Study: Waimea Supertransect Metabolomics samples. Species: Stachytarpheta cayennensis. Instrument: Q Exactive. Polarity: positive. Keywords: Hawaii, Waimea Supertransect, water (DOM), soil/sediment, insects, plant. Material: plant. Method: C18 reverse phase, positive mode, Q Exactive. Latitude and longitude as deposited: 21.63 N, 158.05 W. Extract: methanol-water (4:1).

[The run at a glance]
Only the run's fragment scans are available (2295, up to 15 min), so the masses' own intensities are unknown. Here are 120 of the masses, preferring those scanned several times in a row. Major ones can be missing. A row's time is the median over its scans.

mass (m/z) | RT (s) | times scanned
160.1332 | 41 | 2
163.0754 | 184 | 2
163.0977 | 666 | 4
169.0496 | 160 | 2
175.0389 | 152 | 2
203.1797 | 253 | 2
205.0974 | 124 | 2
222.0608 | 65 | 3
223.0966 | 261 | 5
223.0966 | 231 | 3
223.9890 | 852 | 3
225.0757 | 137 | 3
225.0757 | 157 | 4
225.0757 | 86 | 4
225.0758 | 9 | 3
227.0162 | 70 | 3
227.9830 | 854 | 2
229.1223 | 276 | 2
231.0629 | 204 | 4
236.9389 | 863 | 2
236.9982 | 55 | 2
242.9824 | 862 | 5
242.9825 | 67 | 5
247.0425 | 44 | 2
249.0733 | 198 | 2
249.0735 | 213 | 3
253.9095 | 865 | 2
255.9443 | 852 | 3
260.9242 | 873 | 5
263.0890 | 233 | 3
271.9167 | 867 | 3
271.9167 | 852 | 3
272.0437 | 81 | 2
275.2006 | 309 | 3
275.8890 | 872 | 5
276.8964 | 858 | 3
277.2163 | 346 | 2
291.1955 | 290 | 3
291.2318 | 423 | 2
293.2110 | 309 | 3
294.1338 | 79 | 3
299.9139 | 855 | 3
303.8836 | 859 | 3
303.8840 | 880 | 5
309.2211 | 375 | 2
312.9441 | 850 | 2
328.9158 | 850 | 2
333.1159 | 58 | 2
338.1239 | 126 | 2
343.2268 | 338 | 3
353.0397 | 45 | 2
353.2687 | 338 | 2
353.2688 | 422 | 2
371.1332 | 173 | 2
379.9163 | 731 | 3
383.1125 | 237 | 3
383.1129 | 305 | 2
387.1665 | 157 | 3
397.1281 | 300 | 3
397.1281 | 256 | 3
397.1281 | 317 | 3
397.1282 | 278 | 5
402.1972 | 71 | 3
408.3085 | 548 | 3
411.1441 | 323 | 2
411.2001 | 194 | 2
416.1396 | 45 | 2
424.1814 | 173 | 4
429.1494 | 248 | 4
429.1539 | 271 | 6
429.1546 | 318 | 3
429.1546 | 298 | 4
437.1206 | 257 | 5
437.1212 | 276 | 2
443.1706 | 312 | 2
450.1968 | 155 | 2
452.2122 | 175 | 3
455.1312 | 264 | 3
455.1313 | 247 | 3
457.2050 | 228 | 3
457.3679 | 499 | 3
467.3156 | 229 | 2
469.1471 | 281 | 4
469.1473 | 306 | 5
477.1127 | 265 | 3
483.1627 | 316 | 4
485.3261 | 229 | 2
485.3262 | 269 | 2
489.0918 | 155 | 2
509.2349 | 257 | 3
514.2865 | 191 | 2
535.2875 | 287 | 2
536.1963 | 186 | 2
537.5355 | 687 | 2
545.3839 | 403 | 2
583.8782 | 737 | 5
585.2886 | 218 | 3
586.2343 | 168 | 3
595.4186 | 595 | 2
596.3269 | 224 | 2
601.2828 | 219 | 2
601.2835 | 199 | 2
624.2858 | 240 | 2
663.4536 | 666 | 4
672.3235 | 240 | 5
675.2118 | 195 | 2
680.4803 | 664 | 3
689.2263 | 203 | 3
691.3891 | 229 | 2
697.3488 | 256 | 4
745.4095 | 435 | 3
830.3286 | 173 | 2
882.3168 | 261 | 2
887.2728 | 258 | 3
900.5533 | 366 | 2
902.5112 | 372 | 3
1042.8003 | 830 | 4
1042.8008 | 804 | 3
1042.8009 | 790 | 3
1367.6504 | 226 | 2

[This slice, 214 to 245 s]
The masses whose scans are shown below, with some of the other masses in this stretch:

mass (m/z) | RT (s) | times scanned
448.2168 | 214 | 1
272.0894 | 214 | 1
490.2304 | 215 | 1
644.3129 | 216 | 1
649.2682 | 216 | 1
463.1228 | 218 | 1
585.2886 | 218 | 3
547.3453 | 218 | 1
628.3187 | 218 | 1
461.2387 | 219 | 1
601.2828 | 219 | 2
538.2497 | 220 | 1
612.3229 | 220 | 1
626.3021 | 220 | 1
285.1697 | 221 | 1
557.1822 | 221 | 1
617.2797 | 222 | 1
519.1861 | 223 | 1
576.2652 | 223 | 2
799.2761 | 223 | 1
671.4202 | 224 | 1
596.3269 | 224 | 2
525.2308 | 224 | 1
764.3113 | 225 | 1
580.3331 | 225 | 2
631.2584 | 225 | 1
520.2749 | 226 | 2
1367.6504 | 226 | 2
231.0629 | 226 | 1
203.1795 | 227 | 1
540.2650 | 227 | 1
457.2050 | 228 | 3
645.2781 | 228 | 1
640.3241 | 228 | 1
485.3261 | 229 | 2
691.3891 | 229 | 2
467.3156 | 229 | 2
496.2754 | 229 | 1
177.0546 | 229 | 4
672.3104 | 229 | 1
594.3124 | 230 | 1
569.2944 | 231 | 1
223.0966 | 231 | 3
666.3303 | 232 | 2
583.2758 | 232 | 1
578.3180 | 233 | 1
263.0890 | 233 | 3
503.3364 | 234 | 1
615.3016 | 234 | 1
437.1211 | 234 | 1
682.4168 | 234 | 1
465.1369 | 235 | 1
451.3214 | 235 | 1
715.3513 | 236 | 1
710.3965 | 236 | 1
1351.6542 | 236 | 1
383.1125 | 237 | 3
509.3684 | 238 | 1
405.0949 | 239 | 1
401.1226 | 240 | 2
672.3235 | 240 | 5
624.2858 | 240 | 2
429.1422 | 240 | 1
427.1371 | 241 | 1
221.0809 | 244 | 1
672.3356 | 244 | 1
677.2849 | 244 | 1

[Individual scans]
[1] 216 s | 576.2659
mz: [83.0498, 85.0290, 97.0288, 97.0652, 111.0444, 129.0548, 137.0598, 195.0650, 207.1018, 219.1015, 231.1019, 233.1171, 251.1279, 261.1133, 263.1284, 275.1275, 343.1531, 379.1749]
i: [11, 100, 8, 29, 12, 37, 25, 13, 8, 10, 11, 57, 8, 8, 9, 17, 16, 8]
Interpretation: C26H42NO13+; most likely C26H38O13 as [M+NH4]+. No structure assigned. Confidence 0.97.
Annotated peaks: 83.0498 = C5H7O+; 85.0290 = C4H5O2+; 97.0288 = C5H5O2+; 97.0652 = C6H9O+; 111.0444 = C6H7O2+; 129.0548 = C6H9O3+; 137.0598 = C8H9O2+; 195.0650 = C10H11O4+; 207.1018 = C12H15O3+; 219.1015 = C13H15O3+; 231.1019 = C14H15O3+; 233.1171 = C14H17O3+; 251.1279 = C14H19O4+; 261.1133 = C15H17O4+; 263.1284 = C15H19O4+; 275.1275 = C16H19O4+; 379.1749 = C20H27O7+ (C6H15NO6 lost)

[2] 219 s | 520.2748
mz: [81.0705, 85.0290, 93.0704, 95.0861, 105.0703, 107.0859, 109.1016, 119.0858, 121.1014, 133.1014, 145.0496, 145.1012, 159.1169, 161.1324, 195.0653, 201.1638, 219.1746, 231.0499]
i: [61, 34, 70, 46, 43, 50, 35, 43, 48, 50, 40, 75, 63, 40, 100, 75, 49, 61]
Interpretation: C24H42NO11+; most likely C24H38O11 as [M+NH4]+. No structure assigned. Confidence 0.97.
Annotated peaks: 81.0705 = C6H9+; 85.0290 = C4H5O2+; 93.0704 = C7H9+; 95.0861 = C7H11+; 105.0703 = C8H9+; 107.0859 = C8H11+; 109.1016 = C8H13+; 119.0858 = C9H11+; 121.1014 = C9H13+; 133.1014 = C10H13+; 145.0496 = C6H9O4+; 145.1012 = C11H13+; 159.1169 = C12H15+; 161.1324 = C12H17+; 195.0653 = C10H11O4+; 201.1638 = C15H21+; 219.1746 = C15H23O+; 231.0499 = C9H11O7+

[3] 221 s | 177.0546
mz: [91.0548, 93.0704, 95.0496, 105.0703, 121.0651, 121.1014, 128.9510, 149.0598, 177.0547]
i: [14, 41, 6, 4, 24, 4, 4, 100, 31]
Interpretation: Ion formula C10H9O3+; adduct and structure open. Confidence 1.00. Likely class: Benzofurans.
Annotated peaks: 91.0548 = C7H7+ (C3H2O3 lost); 93.0704 = C7H9+ (C3O3 lost); 95.0496 = C6H7O+ (C4H2O2 lost); 105.0703 = C8H9+ (C2O3 lost); 121.0651 = C8H9O+ (C2O2 lost); 149.0598 = C9H9O2+ (CO lost); 177.0547 = precursor

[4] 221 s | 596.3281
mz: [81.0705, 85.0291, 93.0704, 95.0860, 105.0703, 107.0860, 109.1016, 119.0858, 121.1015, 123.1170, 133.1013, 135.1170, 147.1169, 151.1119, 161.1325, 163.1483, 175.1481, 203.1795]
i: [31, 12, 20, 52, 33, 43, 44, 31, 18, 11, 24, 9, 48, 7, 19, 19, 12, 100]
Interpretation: C27H50NO13+; most likely C27H46O13 as [M+NH4]+. No structure assigned. Confidence 0.98.
Annotated peaks: 81.0705 = C6H9+; 85.0291 = C4H5O2+; 93.0704 = C7H9+; 95.0860 = C7H11+; 105.0703 = C8H9+; 107.0860 = C8H11+; 109.1016 = C8H13+; 119.0858 = C9H11+; 121.1015 = C9H13+; 123.1170 = C9H15+; 133.1013 = C10H13+; 135.1170 = C10H15+; 147.1169 = C11H15+; 151.1119 = C10H15O+; 161.1325 = C12H17+; 163.1483 = C12H19+; 175.1481 = C13H19+; 203.1795 = C15H23+

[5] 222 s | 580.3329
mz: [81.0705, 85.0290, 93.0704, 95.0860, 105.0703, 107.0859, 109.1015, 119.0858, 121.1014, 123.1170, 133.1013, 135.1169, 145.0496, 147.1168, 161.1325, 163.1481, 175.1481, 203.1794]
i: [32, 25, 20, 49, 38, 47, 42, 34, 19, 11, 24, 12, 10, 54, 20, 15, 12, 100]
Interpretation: C27H50NO12+; most likely C27H46O12 as [M+NH4]+. No structure assigned. Confidence 0.99. Likely class: Prenol lipids.
Annotated peaks: 81.0705 = C6H9+; 85.0290 = C4H5O2+; 93.0704 = C7H9+; 95.0860 = C7H11+; 105.0703 = C8H9+; 107.0859 = C8H11+; 109.1015 = C8H13+; 119.0858 = C9H11+; 121.1014 = C9H13+; 123.1170 = C9H15+; 133.1013 = C10H13+; 135.1169 = C10H15+; 145.0496 = C6H9O4+; 147.1168 = C11H15+; 161.1325 = C12H17+; 163.1481 = C12H19+; 175.1481 = C13H19+; 203.1794 = C15H23+

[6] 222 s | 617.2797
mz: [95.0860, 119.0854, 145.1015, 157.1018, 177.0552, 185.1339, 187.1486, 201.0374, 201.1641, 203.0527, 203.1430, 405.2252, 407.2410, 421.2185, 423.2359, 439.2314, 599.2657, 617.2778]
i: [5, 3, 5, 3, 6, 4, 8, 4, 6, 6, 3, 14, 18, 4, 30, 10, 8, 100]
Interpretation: C27H46NaO14+; most likely C27H46O14 as [M+Na]+. No structure assigned. Confidence 0.91.
Annotated peaks: 95.0860 = C7H11+; 119.0854 = C9H11+; 145.1015 = C11H13+; 157.1018 = C12H13+; 177.0552 = C10H9O3+; 187.1486 = C14H19+; 201.0374 = C6H10NaO6+; 201.1641 = C15H21+; 203.0527 = C6H12NaO6+; 203.1430 = C14H19O+; 405.2252 = C21H34NaO6+; 407.2410 = C21H36NaO6+; 423.2359 = C21H36NaO7+ (C6H10O7 lost); 439.2314 = C21H36NaO8+ (C6H10O6 lost); 617.2778 = precursor

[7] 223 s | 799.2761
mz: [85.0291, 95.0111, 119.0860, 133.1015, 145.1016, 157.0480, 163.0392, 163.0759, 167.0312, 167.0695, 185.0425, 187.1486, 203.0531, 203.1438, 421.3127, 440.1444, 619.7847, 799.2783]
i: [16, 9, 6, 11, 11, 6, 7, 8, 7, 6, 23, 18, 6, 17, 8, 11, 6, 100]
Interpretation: By mass alone: 145.1016 C11H13+, 133.1015 C10H13+, 119.0860 C9H11+.

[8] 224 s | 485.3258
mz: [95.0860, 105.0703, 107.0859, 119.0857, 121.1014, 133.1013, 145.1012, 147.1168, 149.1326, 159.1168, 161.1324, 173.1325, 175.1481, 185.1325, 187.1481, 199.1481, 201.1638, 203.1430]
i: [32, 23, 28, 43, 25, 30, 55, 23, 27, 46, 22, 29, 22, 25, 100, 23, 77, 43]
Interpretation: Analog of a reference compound (C=C(C)C1CCC2(C(=O)O)CCC3(C)C(CCC4C5(C)CCC(=O)C(C)(C)C5C(O)CC43C)C12); mass difference +13.9793, +O -H2. 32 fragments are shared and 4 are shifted. Likely C30H44O5, observed as [M+H]+. Most simply CH2 oxidized to a carbonyl, position undetermined. Treat the relationship as a lead only.
Annotated peaks: 95.0860 = C7H11+; 105.0703 = C8H9+; 107.0859 = C8H11+; 119.0857 = C9H11+; 121.1014 = C9H13+; 133.1013 = C10H13+; 145.1012 = C11H13+; 147.1168 = C11H15+; 149.1326 = C11H17+; 159.1168 = C12H15+; 161.1324 = C12H17+; 173.1325 = C13H17+; 175.1481 = C13H19+; 185.1325 = C14H17+; 187.1481 = C14H19+; 199.1481 = C15H19+; 201.1638 = C15H21+; 203.1430 = C14H19O+

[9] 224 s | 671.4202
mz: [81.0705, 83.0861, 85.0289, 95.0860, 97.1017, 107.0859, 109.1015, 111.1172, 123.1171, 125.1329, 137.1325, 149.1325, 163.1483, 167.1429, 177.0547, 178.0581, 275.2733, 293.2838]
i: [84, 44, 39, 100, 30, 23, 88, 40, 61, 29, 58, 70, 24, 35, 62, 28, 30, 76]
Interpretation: C32H63O14+; most likely C32H62O14 as [M+H]+. No structure assigned. Confidence 0.94.
Annotated peaks: 81.0705 = C6H9+; 83.0861 = C6H11+; 85.0289 = C4H5O2+; 95.0860 = C7H11+; 97.1017 = C7H13+; 107.0859 = C8H11+; 109.1015 = C8H13+; 111.1172 = C8H15+; 123.1171 = C9H15+; 125.1329 = C9H17+; 137.1325 = C10H17+; 149.1325 = C11H17+; 163.1483 = C12H19+; 167.1429 = C11H19O+; 177.0547 = C10H9O3+; 275.2733 = C20H35+; 293.2838 = C20H37O+

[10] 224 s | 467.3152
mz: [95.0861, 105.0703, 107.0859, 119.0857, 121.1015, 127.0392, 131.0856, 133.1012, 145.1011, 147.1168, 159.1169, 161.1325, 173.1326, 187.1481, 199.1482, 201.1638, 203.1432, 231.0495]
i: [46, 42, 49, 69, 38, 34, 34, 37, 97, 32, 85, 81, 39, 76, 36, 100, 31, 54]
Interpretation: Appears at about the same time as scan 8, and the two masses fit one molecule, C30H44O5, as [M+H]+ there and [M+H-H2O]+ here. So this ion is probably C30H43O4+.
Annotated peaks: 95.0861 = C7H11+; 105.0703 = C8H9+; 107.0859 = C8H11+; 119.0857 = C9H11+; 121.1015 = C9H13+; 131.0856 = C10H11+; 133.1012 = C10H13+; 145.1011 = C11H13+; 147.1168 = C11H15+; 159.1169 = C12H15+; 161.1325 = C12H17+; 173.1326 = C13H17+; 187.1481 = C14H19+; 199.1482 = C15H19+; 201.1638 = C15H21+

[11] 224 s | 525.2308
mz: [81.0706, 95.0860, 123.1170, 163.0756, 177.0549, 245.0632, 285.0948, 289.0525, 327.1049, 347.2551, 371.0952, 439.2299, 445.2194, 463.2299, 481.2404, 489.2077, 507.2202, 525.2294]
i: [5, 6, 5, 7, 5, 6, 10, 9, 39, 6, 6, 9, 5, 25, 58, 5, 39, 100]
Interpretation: Comes out with scan 2, and the two masses fit one molecule, C24H38O11, as [M+NH4]+ there and [M+Na]+ here. The ion is then C24H38NaO11+.
Annotated peaks: 81.0706 = C6H9+; 95.0860 = C7H11+; 123.1170 = C9H15+; 163.0756 = C10H11O2+; 177.0549 = C10H9O3+; 245.0632 = C8H14NaO7+; 285.0948 = C11H18NaO7+; 289.0525 = C9H14NaO9+; 327.1049 = C13H20NaO8+ (C11H18O3 lost); 347.2551 = C20H36NaO3+ (C4H2O8 lost); 371.0952 = C14H20NaO10+ (C10H18O lost); 439.2299 = C21H36NaO8+ (C3H2O3 lost); 445.2194 = C23H34NaO7+ (CH4O4 lost); 463.2299 = C23H36NaO8+ (CH2O3 lost); 481.2404 = C23H38NaO9+ (CO2 lost); 507.2202 = C24H36NaO10+ (H2O lost); 525.2294 = precursor

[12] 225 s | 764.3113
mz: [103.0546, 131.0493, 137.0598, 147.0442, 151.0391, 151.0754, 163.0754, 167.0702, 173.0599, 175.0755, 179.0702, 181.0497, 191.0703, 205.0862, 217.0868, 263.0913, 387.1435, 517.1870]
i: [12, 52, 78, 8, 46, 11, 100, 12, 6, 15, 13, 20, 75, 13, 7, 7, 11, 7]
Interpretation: C37H50NO16+; most likely C37H46O16 as [M+NH4]+. No structure assigned. Confidence 0.99. Likely class: Lignan glycosides.
Annotated peaks: 103.0546 = C8H7+; 131.0493 = C9H7O+; 137.0598 = C8H9O2+; 147.0442 = C9H7O2+; 151.0391 = C8H7O3+; 151.0754 = C9H11O2+; 163.0754 = C10H11O2+; 167.0702 = C9H11O3+; 173.0599 = C11H9O2+; 175.0755 = C11H11O2+; 179.0702 = C10H11O3+; 181.0497 = C9H9O4+; 191.0703 = C11H11O3+; 205.0862 = C12H13O3+; 217.0868 = C13H13O3+; 263.0913 = C14H15O5+; 387.1435 = C21H23O7+

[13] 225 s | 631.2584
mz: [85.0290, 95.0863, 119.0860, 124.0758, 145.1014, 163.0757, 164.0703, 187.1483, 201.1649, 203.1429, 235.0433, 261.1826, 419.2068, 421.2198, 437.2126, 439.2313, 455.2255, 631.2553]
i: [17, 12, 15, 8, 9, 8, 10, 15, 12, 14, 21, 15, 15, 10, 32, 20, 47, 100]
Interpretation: C27H44NaO15+; most likely C27H44O15 as [M+Na]+. No structure assigned. This scan alone may not settle the call. Confidence 0.78.
Annotated peaks: 85.0290 = C4H5O2+; 95.0863 = C7H11+; 119.0860 = C9H11+; 145.1014 = C11H13+; 163.0757 = C10H11O2+; 187.1483 = C14H19+; 201.1649 = C15H21+; 203.1429 = C14H19O+; 235.0433 = C6H12NaO8+; 261.1826 = C15H26NaO2+; 421.2198 = C21H34NaO7+; 439.2313 = C21H36NaO8+ (C6H8O7 lost); 455.2255 = C21H36NaO9+ (C6H8O6 lost); 631.2553 = precursor

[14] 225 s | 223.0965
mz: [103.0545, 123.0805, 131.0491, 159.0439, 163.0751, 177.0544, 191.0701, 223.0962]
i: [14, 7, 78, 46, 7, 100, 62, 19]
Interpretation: C12H15O4+; most likely C12H14O4 as [M+H]+. No structure assigned. Confidence 0.91.
Annotated peaks: 103.0545 = C8H7+ (C4H8O4 lost); 123.0805 = C8H11O+ (C4H4O3 lost); 131.0491 = C9H7O+ (C3H8O3 lost); 159.0439 = C10H7O2+; 163.0751 = C10H11O2+ (C2H4O2 lost); 177.0544 = C10H9O3+ (C2H6O lost); 191.0701 = C11H11O3+ (CH4O lost); 223.0962 = precursor
Ranked candidates for C12H14O4 [M+H]+: dimethyl 2-benzylpropanedioate, COC(=O)C(Cc1ccccc1)C(=O)OC, p=0.06; dimethyl 3,3a,6,6a-tetrahydropentalene-1,4-dicarboxylate, COC(=O)C1=CCC2C(C(=O)OC)=CCC12, p=0.04; something else, p=0.90

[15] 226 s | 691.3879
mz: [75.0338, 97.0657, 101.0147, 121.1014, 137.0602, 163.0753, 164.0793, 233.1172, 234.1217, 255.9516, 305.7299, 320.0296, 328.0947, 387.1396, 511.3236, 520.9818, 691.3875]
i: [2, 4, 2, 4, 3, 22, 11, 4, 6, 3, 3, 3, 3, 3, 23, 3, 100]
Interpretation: C32H60NaO14+; most likely C32H60O14 as [M+Na]+. No structure assigned. Another ion of the same compound would help confirm this. Confidence 0.81.
Annotated peaks: 97.0657 = C6H9O+; 121.1014 = C9H13+; 137.0602 = C8H9O2+; 163.0753 = C10H11O2+; 233.1172 = C14H17O3+; 328.0947 = C18H16O6+•; 511.3236 = C26H48NaO8+ (C6H12O6 lost); 691.3875 = precursor

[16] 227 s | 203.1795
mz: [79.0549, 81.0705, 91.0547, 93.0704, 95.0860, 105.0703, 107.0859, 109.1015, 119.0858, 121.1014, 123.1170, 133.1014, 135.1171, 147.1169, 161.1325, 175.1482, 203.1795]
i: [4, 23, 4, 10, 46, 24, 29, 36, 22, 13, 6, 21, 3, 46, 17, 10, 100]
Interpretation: Ion formula C15H23+; adduct and structure open. Confidence 1.00.
Annotated peaks: 79.0549 = C6H7+ (C9H16 lost); 81.0705 = C6H9+ (C9H14 lost); 91.0547 = C7H7+ (C8H16 lost); 93.0704 = C7H9+ (C8H14 lost); 95.0860 = C7H11+ (C8H12 lost); 105.0703 = C8H9+ (C7H14 lost); 107.0859 = C8H11+ (C7H12 lost); 109.1015 = C8H13+ (C7H10 lost); 119.0858 = C9H11+ (C6H12 lost); 121.1014 = C9H13+ (C6H10 lost); 123.1170 = C9H15+ (C6H8 lost); 133.1014 = C10H13+ (C5H10 lost); 135.1171 = C10H15+ (C5H8 lost); 147.1169 = C11H15+ (C4H8 lost); 161.1325 = C12H17+ (C3H6 lost); 175.1482 = C13H19+ (C2H4 lost); 203.1795 = precursor

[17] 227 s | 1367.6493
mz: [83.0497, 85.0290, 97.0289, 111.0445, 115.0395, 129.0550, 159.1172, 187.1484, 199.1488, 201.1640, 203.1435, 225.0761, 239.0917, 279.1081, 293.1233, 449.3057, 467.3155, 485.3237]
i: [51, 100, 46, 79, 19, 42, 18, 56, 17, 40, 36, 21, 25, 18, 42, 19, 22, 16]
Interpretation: Ion formula probably C64H103O31+. Confidence 0.86.
Annotated peaks: 83.0497 = C5H7O+; 85.0290 = C4H5O2+; 97.0289 = C5H5O2+; 111.0445 = C6H7O2+; 115.0395 = C5H7O3+; 129.0550 = C6H9O3+; 159.1172 = C12H15+; 187.1484 = C14H19+; 199.1488 = C15H19+; 201.1640 = C15H21+; 203.1435 = C14H19O+; 225.0761 = C11H13O5+; 239.0917 = C12H15O5+; 279.1081 = C11H19O8+; 293.1233 = C12H21O8+; 449.3057 = C30H41O3+; 467.3155 = C30H43O4+

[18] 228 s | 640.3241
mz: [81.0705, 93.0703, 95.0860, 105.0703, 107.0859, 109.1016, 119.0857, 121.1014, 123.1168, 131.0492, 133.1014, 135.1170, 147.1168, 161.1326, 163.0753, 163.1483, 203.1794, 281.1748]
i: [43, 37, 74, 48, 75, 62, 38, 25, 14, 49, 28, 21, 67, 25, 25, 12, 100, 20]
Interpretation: Tentative formulas, best first: C32H51NO10P+, score 0.53. Assuming C32H51NO10P+: assigned ions: 281.1748 C16H25O4+, 203.1794 C15H23+, 163.1483 C12H19+, 163.0753 C10H11O2+, 161.1326 C12H17+, 147.1168 C11H15+, 135.1170 C10H15+, 133.1014 C10H13+, 131.0492 C9H7O+, 123.1168 C9H15+, 121.1014 C9H13+, 119.0857 C9H11+, 109.1016 C8H13+, 107.0859 C8H11+, 105.0703 C8H9+, 95.0860 C7H11+, 93.0703 C7H9+, 81.0705 C6H9+.

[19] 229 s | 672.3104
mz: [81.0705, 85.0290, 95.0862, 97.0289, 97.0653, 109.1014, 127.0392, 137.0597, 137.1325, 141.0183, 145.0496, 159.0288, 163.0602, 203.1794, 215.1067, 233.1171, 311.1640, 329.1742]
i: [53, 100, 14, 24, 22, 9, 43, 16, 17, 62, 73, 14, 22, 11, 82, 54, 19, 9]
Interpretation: By mass alone: 163.0602 C6H11O5+, 145.0496 C6H9O4+, 141.0183 C6H5O4+, 137.1325 C10H17+, 127.0392 C6H7O3+, 109.1014 C8H13+, 97.0653 C6H9O+, 97.0289 C5H5O2+, 95.0862 C7H11+, 85.0290 C4H5O2+, 81.0705 C6H9+. Possible markers: 163.0602 (hexose oxonium).

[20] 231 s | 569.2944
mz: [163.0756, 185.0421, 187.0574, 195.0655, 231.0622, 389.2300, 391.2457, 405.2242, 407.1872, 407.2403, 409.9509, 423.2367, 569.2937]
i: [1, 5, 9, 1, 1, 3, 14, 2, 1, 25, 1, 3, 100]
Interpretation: C27H46NaO11+; most likely C27H46O11 as [M+Na]+. No structure assigned. Confidence 0.88.
Annotated peaks: 163.0756 = C10H11O2+; 185.0421 = C6H10NaO5+; 187.0574 = C6H12NaO5+; 195.0655 = C10H11O4+; 231.0622 = C11H12NaO4+; 389.2300 = C21H34NaO5+ (C6H12O6 lost); 391.2457 = C21H36NaO5+ (C6H10O6 lost); 405.2242 = C21H34NaO6+ (C6H12O5 lost); 407.2403 = C21H36NaO6+ (C6H10O5 lost); 423.2367 = C21H36NaO7+ (C6H10O4 lost); 569.2937 = precursor

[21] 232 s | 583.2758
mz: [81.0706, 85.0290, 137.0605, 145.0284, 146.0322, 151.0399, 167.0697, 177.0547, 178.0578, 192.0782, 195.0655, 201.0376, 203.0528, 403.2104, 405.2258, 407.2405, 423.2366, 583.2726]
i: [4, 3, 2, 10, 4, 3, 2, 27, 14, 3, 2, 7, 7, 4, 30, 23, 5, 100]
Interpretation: By mass alone: 137.0605 C8H9O2+, 85.0290 C4H5O2+.

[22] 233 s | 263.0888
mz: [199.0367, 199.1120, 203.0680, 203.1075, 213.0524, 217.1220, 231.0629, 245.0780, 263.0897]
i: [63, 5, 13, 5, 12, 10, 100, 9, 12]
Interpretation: C12H16NaO5+; most likely C12H16O5 as [M+Na]+. No structure assigned. This scan alone may not settle the call. Confidence 0.92.
Annotated peaks: 203.0680 = C10H12NaO3+ (C2H4O2 lost); 231.0629 = C11H12NaO4+ (CH4O lost); 245.0780 = C12H14NaO4+ (H2O lost); 263.0897 = precursor

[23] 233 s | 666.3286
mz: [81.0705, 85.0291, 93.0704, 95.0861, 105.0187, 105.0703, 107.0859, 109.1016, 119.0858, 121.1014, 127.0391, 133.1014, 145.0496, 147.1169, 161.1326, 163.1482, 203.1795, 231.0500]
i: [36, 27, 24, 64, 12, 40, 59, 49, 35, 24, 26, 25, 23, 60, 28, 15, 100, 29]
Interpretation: By mass alone: 163.1482 C12H19+, 161.1326 C12H17+, 147.1169 C11H15+, 145.0496 C6H9O4+, 133.1014 C10H13+, 127.0391 C6H7O3+, 121.1014 C9H13+, 119.0858 C9H11+, 109.1016 C8H13+, 107.0859 C8H11+, 105.0703 C8H9+, 105.0187 C3H5O4+, 95.0861 C7H11+, 93.0704 C7H9+, 85.0291 C4H5O2+, 81.0705 C6H9+. Tentative formulas, best first: C37H48NO10+, score 0.21.

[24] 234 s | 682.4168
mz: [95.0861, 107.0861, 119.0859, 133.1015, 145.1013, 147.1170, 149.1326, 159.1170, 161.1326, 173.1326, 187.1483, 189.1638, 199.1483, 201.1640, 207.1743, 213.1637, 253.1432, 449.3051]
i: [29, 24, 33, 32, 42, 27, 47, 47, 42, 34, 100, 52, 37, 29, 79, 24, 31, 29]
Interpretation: C36H60NO11+; most likely C36H56O11 as [M+NH4]+. No structure assigned. Confidence 0.99. Likely class: Prenol lipids.
Annotated peaks: 95.0861 = C7H11+; 107.0861 = C8H11+; 119.0859 = C9H11+; 133.1015 = C10H13+; 145.1013 = C11H13+; 147.1170 = C11H15+; 149.1326 = C11H17+; 159.1170 = C12H15+; 161.1326 = C12H17+; 173.1326 = C13H17+; 187.1483 = C14H19+; 189.1638 = C14H21+; 199.1483 = C15H19+; 201.1640 = C15H21+; 207.1743 = C14H23O+; 213.1637 = C16H21+; 253.1432 = C14H21O4+

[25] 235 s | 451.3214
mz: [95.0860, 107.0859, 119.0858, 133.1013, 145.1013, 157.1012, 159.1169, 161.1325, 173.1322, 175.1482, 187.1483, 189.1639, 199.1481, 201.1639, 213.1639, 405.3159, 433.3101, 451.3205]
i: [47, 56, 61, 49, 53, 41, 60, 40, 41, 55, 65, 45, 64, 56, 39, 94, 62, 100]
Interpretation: Neutral formula C30H42O3 ([M+H]+); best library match Dysolenticin B, SMILES CC(C)=CC1C=C(C2CCC3(C)C4=CCC5C(C)(C)C(=O)CCC5(C)C4CCC23C)C(=O)O1. Class: Lipids and lipid-like molecules > Prenol lipids.
Annotated peaks: 107.0859 = C8H11+; 119.0858 = C9H11+; 133.1013 = C10H13+; 145.1013 = C11H13+; 157.1012 = C12H13+; 159.1169 = C12H15+; 161.1325 = C12H17+; 173.1322 = C13H17+; 175.1482 = C13H19+; 187.1483 = C14H19+; 189.1639 = C14H21+; 199.1481 = C15H19+; 201.1639 = C15H21+; 213.1639 = C16H21+; 405.3159 = C29H41O+ (CH2O2 lost); 433.3101 = C30H41O2+ (H2O lost); 451.3205 = precursor

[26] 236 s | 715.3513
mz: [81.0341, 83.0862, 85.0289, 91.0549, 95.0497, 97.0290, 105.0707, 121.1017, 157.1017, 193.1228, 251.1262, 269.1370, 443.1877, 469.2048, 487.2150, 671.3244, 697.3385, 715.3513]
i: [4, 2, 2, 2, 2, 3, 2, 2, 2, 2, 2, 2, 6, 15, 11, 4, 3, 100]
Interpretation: Ion formula probably C33H56NaO15+. Confidence 0.59.
Annotated peaks: 81.0341 = C5H5O+; 83.0862 = C6H11+; 85.0289 = C4H5O2+; 91.0549 = C7H7+; 95.0497 = C6H7O+; 97.0290 = C5H5O2+; 105.0707 = C8H9+; 121.1017 = C9H13+; 157.1017 = C12H13+; 193.1228 = C12H17O2+; 251.1262 = C12H20NaO4+; 269.1370 = C12H22NaO5+; 469.2048 = C21H34NaO10+; 487.2150 = C21H36NaO11+; 671.3244 = C31H52NaO14+ (C2H4O lost); 715.3513 = precursor

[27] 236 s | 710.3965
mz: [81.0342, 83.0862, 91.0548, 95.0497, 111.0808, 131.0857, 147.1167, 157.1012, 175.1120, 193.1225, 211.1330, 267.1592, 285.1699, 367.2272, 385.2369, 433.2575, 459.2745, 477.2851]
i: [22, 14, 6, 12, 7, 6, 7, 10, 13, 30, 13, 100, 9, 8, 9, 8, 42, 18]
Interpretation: By mass alone: 157.1012 C12H13+, 147.1167 C11H15+, 131.0857 C10H11+, 111.0808 C7H11O+, 95.0497 C6H7O+, 91.0548 C7H7+, 83.0862 C6H11+, 81.0342 C5H5O+.

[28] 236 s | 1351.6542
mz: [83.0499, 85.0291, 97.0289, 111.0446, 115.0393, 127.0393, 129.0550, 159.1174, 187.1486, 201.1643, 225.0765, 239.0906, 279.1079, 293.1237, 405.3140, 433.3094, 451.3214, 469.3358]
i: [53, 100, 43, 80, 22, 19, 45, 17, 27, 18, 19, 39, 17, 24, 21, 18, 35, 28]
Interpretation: C64H103O30+; most likely C64H102O30 as [M+H]+. No structure assigned. Confidence 0.71. Likely class: Prenol lipids.
Annotated peaks: 83.0499 = C5H7O+; 85.0291 = C4H5O2+; 97.0289 = C5H5O2+; 111.0446 = C6H7O2+; 115.0393 = C5H7O3+; 127.0393 = C6H7O3+; 129.0550 = C6H9O3+; 159.1174 = C12H15+; 187.1486 = C14H19+; 201.1643 = C15H21+; 225.0765 = C11H13O5+; 279.1079 = C11H19O8+; 293.1237 = C12H21O8+; 433.3094 = C30H41O2+; 451.3214 = C30H43O3+

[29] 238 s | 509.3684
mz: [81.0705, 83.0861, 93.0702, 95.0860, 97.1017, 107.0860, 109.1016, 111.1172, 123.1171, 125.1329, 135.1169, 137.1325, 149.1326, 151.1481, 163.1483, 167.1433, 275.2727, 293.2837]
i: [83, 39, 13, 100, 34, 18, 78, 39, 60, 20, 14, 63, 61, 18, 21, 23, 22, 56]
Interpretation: Ion formula probably C26H53O9+. Confidence 0.58.
Annotated peaks: 81.0705 = C6H9+; 83.0861 = C6H11+; 93.0702 = C7H9+; 95.0860 = C7H11+; 97.1017 = C7H13+; 107.0860 = C8H11+; 109.1016 = C8H13+; 111.1172 = C8H15+; 123.1171 = C9H15+; 125.1329 = C9H17+; 135.1169 = C10H15+; 137.1325 = C10H17+; 149.1326 = C11H17+; 151.1481 = C11H19+; 163.1483 = C12H19+; 167.1433 = C11H19O+

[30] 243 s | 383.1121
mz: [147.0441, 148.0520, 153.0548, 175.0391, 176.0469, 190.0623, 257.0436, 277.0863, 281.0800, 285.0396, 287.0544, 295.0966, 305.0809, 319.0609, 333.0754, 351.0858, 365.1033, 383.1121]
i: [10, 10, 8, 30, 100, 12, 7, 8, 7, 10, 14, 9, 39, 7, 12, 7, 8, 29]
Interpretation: C21H19O7+; most likely C21H18O7 as [M+H]+. No structure assigned. Confidence 0.72.
Annotated peaks: 147.0441 = C9H7O2+; 153.0548 = C8H9O3+; 175.0391 = C10H7O3+; 176.0469 = C10H8O3+•; 190.0623 = C11H10O3+•; 277.0863 = C18H13O3+ (C3H6O4 lost); 285.0396 = C15H9O6+ (C6H10O lost); 295.0966 = C18H15O4+ (C3H4O3 lost); 305.0809 = C19H13O4+ (C2H6O3 lost); 319.0609 = C19H11O5+; 333.0754 = C20H13O5+; 351.0858 = C20H15O6+ (CH4O lost); 365.1033 = C21H17O6+ (H2O lost); 383.1121 = precursor

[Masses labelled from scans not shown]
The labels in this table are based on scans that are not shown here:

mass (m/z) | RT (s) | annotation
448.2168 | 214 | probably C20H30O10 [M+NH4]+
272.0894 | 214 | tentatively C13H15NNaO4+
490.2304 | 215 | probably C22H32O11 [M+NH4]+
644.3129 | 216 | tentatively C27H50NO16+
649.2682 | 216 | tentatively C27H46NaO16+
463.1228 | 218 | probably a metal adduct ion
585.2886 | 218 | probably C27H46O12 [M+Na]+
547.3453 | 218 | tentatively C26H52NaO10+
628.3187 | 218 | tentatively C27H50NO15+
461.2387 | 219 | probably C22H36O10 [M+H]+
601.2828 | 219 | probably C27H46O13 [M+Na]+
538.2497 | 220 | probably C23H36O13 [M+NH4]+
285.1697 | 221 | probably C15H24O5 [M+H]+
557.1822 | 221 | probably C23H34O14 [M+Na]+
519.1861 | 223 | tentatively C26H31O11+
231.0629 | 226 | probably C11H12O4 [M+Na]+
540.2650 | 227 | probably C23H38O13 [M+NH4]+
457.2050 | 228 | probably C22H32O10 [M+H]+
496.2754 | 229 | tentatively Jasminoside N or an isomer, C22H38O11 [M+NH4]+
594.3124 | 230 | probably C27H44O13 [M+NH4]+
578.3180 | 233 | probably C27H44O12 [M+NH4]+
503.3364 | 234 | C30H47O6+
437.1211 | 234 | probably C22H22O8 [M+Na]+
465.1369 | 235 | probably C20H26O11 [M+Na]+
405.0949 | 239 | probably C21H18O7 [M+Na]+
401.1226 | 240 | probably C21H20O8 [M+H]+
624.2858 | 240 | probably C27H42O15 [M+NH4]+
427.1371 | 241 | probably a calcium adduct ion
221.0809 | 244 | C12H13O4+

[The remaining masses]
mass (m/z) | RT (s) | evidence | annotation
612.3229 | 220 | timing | probably [M+NH4]+ of the molecule that gives 617.2797 (C27H46O14)
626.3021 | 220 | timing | probably [M+NH4]+ of the molecule that gives 631.2584 (C27H44O15)
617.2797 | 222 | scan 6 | probably C27H46O14 [M+Na]+
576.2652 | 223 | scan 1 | probably C26H38O13 [M+NH4]+
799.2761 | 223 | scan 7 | not assigned
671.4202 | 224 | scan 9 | probably C32H62O14 [M+H]+
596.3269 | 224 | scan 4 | probably C27H46O13 [M+NH4]+
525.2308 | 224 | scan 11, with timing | probably [M+Na]+ of the molecule that gives 520.2749 (C24H38O11)
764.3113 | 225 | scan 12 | probably C37H46O16 [M+NH4]+
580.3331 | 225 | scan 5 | probably C27H46O12 [M+NH4]+
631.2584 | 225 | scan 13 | probably C27H44O15 [M+Na]+
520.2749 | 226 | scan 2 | probably C24H38O11 [M+NH4]+
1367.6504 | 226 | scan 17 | tentatively C64H103O31+
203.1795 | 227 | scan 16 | C15H23+
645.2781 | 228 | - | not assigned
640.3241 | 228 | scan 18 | not assigned
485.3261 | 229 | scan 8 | probably C30H44O5 [M+H]+
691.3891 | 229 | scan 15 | probably C32H60O14 [M+Na]+
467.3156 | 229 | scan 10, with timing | probably [M+H-H2O]+ of the molecule that gives 485.3261 (C30H44O5)
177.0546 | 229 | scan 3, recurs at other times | C10H9O3+ (perhaps background, or a peak's tail)
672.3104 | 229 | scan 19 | not assigned
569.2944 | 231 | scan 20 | probably C27H46O11 [M+Na]+
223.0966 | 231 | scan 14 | probably C12H14O4 [M+H]+
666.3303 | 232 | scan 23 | not assigned
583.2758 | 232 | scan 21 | not assigned
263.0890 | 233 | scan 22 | probably C12H16O5 [M+Na]+
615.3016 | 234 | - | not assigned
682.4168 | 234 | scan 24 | probably C36H56O11 [M+NH4]+
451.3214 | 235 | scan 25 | putatively Dysolenticin B, C30H42O3 [M+H]+
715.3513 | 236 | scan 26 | tentatively C33H56NaO15+
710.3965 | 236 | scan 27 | not assigned
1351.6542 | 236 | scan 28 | probably C64H102O30 [M+H]+
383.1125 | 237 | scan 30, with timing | probably [M+H-H2O]+ of the molecule that gives 401.1226 (C21H20O8)
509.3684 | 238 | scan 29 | tentatively C26H53O9+
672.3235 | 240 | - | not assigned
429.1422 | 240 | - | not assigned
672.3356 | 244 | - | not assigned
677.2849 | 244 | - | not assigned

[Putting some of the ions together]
- At 222 s, 2 masses probably come from one molecule, C27H46O14: 617.2797 [M+Na]+ and 612.3229 [M+NH4]+.
- At 225 s, 2 masses probably come from one molecule, C27H44O15: 631.2584 [M+Na]+ and 626.3021 [M+NH4]+.
- At 226 s, 2 masses probably come from one molecule, C24H38O11: 520.2749 [M+NH4]+ and 525.2308 [M+Na]+.
- At 229 s, 2 masses probably come from one molecule, C30H44O5: 485.3261 [M+H]+ and 467.3156 [M+H-H2O]+.
- At 240 s, 2 masses probably come from one molecule, C21H20O8: 401.1226 [M+H]+ and 383.1125 [M+H-H2O]+.